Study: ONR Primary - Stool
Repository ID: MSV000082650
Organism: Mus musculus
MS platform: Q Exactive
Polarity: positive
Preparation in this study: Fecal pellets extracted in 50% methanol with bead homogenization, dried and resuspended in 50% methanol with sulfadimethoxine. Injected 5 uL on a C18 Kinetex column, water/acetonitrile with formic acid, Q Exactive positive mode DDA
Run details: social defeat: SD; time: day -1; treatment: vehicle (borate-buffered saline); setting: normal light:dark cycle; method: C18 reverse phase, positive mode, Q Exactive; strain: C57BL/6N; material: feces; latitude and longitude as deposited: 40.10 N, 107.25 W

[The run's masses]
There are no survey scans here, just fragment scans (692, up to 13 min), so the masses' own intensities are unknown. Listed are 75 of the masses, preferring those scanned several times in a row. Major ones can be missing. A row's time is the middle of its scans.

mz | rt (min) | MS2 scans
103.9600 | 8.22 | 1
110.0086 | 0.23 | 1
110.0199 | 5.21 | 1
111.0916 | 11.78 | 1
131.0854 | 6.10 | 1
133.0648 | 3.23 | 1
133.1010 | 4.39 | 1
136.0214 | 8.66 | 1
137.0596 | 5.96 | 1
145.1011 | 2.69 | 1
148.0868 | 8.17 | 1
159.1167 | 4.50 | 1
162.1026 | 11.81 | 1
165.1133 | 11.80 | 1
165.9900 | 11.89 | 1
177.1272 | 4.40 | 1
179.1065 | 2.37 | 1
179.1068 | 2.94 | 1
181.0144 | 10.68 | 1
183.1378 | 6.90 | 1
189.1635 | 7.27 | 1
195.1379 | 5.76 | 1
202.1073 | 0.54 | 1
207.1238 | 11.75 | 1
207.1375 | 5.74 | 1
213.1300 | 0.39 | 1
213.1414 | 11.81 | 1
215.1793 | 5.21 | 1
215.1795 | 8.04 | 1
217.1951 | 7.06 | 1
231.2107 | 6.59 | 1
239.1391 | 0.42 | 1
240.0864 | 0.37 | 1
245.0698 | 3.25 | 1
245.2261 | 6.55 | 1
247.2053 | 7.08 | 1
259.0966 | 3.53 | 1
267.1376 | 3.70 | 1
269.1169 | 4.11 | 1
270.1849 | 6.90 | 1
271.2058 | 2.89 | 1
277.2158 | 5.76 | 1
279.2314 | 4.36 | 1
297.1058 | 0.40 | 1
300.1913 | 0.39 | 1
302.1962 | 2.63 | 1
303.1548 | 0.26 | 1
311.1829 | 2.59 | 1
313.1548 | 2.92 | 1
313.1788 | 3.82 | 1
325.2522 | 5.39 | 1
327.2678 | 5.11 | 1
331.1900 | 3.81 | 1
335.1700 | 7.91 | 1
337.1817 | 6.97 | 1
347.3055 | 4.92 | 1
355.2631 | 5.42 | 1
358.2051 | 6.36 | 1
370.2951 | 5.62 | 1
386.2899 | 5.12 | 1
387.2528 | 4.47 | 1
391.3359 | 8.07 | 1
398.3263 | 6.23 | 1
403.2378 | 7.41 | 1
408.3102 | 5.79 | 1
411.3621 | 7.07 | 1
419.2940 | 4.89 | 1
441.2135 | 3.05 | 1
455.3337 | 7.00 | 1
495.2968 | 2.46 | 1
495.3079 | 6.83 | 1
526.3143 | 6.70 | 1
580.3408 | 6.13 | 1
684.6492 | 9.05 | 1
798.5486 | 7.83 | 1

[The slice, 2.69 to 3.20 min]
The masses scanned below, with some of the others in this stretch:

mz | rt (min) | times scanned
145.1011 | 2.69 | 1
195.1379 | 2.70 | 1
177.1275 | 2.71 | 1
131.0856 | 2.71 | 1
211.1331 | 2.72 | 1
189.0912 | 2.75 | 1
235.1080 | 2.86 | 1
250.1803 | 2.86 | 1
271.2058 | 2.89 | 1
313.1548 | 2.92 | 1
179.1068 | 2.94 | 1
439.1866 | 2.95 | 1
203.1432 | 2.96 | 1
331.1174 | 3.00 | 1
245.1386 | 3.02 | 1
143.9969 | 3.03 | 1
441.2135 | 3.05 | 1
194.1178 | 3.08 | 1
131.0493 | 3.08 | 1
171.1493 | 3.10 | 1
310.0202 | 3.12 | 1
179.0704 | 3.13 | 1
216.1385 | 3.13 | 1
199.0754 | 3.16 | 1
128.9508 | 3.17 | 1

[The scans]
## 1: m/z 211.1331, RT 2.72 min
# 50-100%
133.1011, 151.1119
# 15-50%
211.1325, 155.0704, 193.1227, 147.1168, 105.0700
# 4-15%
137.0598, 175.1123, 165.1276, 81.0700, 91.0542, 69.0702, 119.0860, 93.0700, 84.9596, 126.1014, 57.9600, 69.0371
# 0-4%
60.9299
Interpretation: [M+H]+ of Jasmonic acid (C12H18O3); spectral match. CCC=CCC1C(=O)CCC1CC(=O)O. Compound class: Lipids and lipid-like molecules > Fatty Acyls.
Peaks:
211.1325 = precursor
193.1227 = C12H17O2+ (H2O lost)
175.1123 = C12H15O+ (2 H2O lost)
165.1276 = C11H17O+ (CH2O2 lost)
155.0704 = C8H11O3+ (*CC1C(=O)CCC1CC(=O)O)
151.1119 = C10H15O+ (*C1CCC(=O)C1CC=CCC)
147.1168 = C11H15+ (CH2O2 + H2O lost)
137.0598 = C8H9O2+ (C4H10O lost)
133.1011 = C10H13+ (C2H6O3 lost)
119.0860 = C9H11+ (C3H8O3 lost)
105.0700 = C8H9+
93.0700 = C7H9+
91.0542 = C7H7+
81.0700 = C6H9+
69.0702 = C5H9+ (*CC=CCC)

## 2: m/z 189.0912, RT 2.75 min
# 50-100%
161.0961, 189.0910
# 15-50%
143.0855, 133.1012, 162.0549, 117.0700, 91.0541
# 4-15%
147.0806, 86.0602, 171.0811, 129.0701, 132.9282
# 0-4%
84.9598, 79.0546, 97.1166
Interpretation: Ion formula C12H13O2+; adduct and structure open. Estimated probability 1.00.
Peaks:
189.0910 = precursor
171.0811 = C12H11O+ (H2O lost)
161.0961 = C11H13O+ (CO lost)
147.0806 = C10H11O+ (C2H2O lost)
143.0855 = C11H11+ (CH2O2 lost)
133.1012 = C10H13+ (C2O2 lost)
129.0701 = C10H9+ (C2H4O2 lost)
117.0700 = C9H9+ (C3H4O2 lost)
91.0541 = C7H7+ (C5H6O2 lost)
Candidates for C12H14O3 [M+H-H2O]+, with the chance of each:
7-(5-oxocyclopenten-1-yl)hept-5-ynoic acid, O=C(O)CCCC#CCC1=CCCC1=O (7%)
9-butylidene-8,10-dioxatricyclo[4.3.1.01,6]dec-4-en-7-one, CCCC=C1OC(=O)C23C=CCCC12O3 (3%)
not listed (90%)

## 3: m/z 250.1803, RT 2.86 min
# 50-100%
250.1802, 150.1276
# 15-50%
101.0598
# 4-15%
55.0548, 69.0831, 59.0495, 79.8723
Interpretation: Ion formula C15H24NO2+; adduct and structure open. Estimated probability 1.00.
Peaks:
250.1802 = precursor
150.1276 = C10H16N+
101.0598 = C5H9O2+
59.0495 = C3H7O+
55.0548 = C4H7+

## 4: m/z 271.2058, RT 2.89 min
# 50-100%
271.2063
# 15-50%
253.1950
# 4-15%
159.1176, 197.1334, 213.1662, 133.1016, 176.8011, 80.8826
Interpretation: Ion formula C19H27O+; adduct and structure open. Estimated probability 1.00. Class: Steroids and steroid derivatives.
Peaks:
271.2063 = precursor
253.1950 = C19H25+ (H2O lost)
197.1334 = C15H17+ (C4H10O lost)
159.1176 = C12H15+
133.1016 = C10H13+

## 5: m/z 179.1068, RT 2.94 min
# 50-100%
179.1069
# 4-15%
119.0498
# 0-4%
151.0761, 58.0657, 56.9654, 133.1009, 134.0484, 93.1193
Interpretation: Ion C11H15O2+, likely [M+H]+ of C11H14O2; structure open. Estimated probability 0.96.
Peaks:
179.1069 = precursor
151.0761 = C9H11O2+ (C2H4 lost)
133.1009 = C10H13+ (CH2O2 lost)
119.0498 = C8H7O+ (C3H8O lost)
Candidates for C11H14O2 [M+H]+, with the chance of each:
Methyl eugenol, C=CCc1ccc(OC)c(OC)c1 (28%)
Methyl isoeugenol, CC=Cc1ccc(OC)c(OC)c1 (10%)
Annulohypoxylomarin A, Cc1ccc2c(c1O)COC(C)C2 (3%)
not listed (59%)

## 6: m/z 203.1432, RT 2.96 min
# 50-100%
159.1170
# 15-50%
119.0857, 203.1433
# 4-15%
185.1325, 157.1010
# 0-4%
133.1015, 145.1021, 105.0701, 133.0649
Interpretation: Ion formula C14H19O+; adduct and structure open. Estimated probability 0.99.
Peaks:
203.1433 = precursor
185.1325 = C14H17+ (H2O lost)
159.1170 = C12H15+ (C2H4O lost)
157.1010 = C12H13+ (C2H6O lost)
119.0857 = C9H11+ (C5H8O lost)

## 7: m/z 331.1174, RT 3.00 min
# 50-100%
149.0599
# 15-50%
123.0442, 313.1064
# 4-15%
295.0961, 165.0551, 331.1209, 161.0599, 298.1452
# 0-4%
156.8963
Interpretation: Ion C18H19O6+, likely [M+H]+ of C18H18O6; structure open. Estimated probability 0.99. Class: Furanoid lignans.
Peaks:
331.1209 = precursor
313.1064 = C18H17O5+ (H2O lost)
295.0961 = C18H15O4+ (2 H2O lost)
165.0551 = C9H9O3+
161.0599 = C10H9O2+
149.0599 = C9H9O2+
123.0442 = C7H7O2+
Candidates for C18H18O6 [M+H]+, with the chance of each:
3,4-bis[(3,4-dihydroxyphenyl)methyl]oxolan-2-one, O=C1OCC(Cc2ccc(O)c(O)c2)C1Cc1ccc(O)c(O)c1 (13%)
O=C1OCC(Cc2cc(O)cc(O)c2)C1Cc1cc(O)cc(O)c1 (in silico) (6%)
not listed (81%)

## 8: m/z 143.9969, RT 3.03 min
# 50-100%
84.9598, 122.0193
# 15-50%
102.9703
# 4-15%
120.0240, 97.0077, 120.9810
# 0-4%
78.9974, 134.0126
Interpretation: Reads as inorganic or metal-containing ion. This scan alone may not settle the call. Estimated probability 0.78.

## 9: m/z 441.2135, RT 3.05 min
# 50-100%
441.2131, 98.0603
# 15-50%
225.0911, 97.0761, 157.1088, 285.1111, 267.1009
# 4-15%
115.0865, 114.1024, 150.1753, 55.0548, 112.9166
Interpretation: Ion C23H29N4O5+, likely [M+H]+ of C23H28N4O5; structure open. Estimated probability 0.74.
Peaks:
441.2131 = precursor
267.1009 = C17H15O3+
225.0911 = C15H13O2+
157.1088 = C6H13N4O+
115.0865 = C5H11N2O+
114.1024 = C5H12N3+
98.0603 = C5H8NO+
97.0761 = C5H9N2+
55.0548 = C4H7+
Candidates for C23H28N4O5 [M+H]+, with the chance of each:
N=C(N)NCCCCNC(=O)C1c2cc(CCC(=O)O)ccc2OC1c1ccc(O)cc1 (in silico) (13%)
N=C(N)NCCCCNC(=O)C1C(c2ccc(O)cc2)C(C(=O)O)C1c1ccc(O)cc1 (in silico) (3%)
not listed (84%)

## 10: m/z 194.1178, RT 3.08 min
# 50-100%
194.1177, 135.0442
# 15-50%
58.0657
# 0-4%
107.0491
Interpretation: [M]+ of C11H16NO2; best candidate, uncertain: (4-carboxyphenyl)methyl-trimethylazanium, C[N+](C)(C)Cc1ccc(C(=O)O)cc1. Estimated probability 0.58.
Peaks:
194.1177 = precursor
135.0442 = C8H7O2+ (C3H9N lost)
58.0657 = C3H8N+
Candidates for C11H16NO2 [M]+, with the chance of each:
(4-carboxyphenyl)methyl-trimethylazanium, C[N+](C)(C)Cc1ccc(C(=O)O)cc1 (58%)
(3-carboxyphenyl)methyl-trimethylazanium, C[N+](C)(C)Cc1cccc(C(=O)O)c1 (6%)
not listed (36%)

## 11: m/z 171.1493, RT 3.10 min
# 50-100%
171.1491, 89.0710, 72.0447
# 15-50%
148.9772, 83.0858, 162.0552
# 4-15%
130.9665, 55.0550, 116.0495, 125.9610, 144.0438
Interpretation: Ion C9H19N2O+, likely [M+H]+ of C9H18N2O; structure open. Estimated probability 0.96.
Peaks:
171.1491 = precursor
89.0710 = C3H9N2O+ (C6H10 lost)
83.0858 = C6H11+ (C3H8N2O lost)
72.0447 = C3H6NO+ (C6H13N lost)
55.0550 = C4H7+
Candidates for C9H18N2O [M+H]+, with the chance of each:
3-Cyclohexyl-1,1-dimethylurea, CN(C)C(=O)NC1CCCCC1 (27%)
not listed (73%)

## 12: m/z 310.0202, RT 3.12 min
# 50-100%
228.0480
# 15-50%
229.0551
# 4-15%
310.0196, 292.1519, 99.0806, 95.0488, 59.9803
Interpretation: Tentative composition C13H12NO4S2+. Estimated probability 0.60.
Peaks:
310.0196 = precursor
229.0551 = C13H11NOS+•
228.0480 = C13H10NOS+ (H2O3S lost)
95.0488 = C6H7O+

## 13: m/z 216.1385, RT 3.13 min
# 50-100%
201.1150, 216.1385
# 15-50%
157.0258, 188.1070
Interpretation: Ion C14H18NO+, likely [M+H]+ of C14H17NO; structure open. Estimated probability 0.78.
Peaks:
216.1385 = precursor
201.1150 = C13H15NO+•
188.1070 = C12H14NO+ (C2H4 lost)

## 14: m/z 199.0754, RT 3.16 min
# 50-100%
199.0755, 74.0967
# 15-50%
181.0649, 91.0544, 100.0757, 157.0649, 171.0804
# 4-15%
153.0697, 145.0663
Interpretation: Tentative composition C13H11O2+. Estimated probability 0.68.
Peaks:
199.0755 = precursor
181.0649 = C13H9O+ (H2O lost)
171.0804 = C12H11O+ (CO lost)
157.0649 = C11H9O+ (C2H2O lost)
153.0697 = C12H9+ (CH2O2 lost)
91.0544 = C7H7+
Candidates for C13H10O2 [M+H]+, with the chance of each:
2-benzylcyclohexa-2,5-diene-1,4-dione, O=C1C=CC(=O)C(Cc2ccccc2)=C1 (9%)
Xanthydrol, OC1c2ccccc2Oc2ccccc21 (8%)
O=C1C=CC(=O)C2=C1C1C=CC2C12CC2 (4%)
not listed (79%)

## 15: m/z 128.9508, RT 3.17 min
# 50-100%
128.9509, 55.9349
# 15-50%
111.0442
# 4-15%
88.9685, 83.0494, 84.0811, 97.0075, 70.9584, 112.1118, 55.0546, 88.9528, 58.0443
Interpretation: Reads as iron adduct ion (FeC2H3NO2+). Estimated probability 0.97.

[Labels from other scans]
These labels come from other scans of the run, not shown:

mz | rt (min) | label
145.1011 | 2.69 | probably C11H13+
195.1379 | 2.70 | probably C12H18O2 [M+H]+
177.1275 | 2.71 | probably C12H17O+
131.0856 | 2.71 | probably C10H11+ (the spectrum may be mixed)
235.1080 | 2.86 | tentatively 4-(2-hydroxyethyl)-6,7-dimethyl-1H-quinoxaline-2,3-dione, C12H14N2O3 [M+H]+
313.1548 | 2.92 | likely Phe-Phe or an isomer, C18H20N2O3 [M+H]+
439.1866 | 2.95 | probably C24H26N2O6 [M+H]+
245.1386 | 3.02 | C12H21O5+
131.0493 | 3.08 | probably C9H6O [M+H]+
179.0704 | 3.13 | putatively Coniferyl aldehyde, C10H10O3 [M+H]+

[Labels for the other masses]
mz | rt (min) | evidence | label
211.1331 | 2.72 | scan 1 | putatively Jasmonic acid, C12H18O3 [M+H]+
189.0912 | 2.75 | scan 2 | C12H13O2+
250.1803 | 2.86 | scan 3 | C15H24NO2+
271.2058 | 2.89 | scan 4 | C19H27O+
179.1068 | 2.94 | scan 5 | probably C11H14O2 [M+H]+
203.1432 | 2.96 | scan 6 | C14H19O+
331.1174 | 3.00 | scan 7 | probably C18H18O6 [M+H]+
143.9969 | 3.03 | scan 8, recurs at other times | probably an inorganic or metal-containing ion (perhaps background, or a peak's tail)
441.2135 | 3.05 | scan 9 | probably C23H28N4O5 [M+H]+
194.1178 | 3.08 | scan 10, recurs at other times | tentatively (4-carboxyphenyl)methyl-trimethylazanium, C11H16NO2 [M]+, usually a lab contaminant (perhaps background, or a peak's tail)
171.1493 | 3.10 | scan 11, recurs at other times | probably C9H18N2O [M+H]+ (perhaps background, or a peak's tail)
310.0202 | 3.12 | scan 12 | tentatively C13H12NO4S2+
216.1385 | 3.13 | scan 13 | probably C14H17NO [M+H]+
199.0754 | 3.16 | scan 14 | tentatively C13H11O2+
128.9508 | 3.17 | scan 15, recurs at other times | probably an iron adduct ion (perhaps background, or a peak's tail)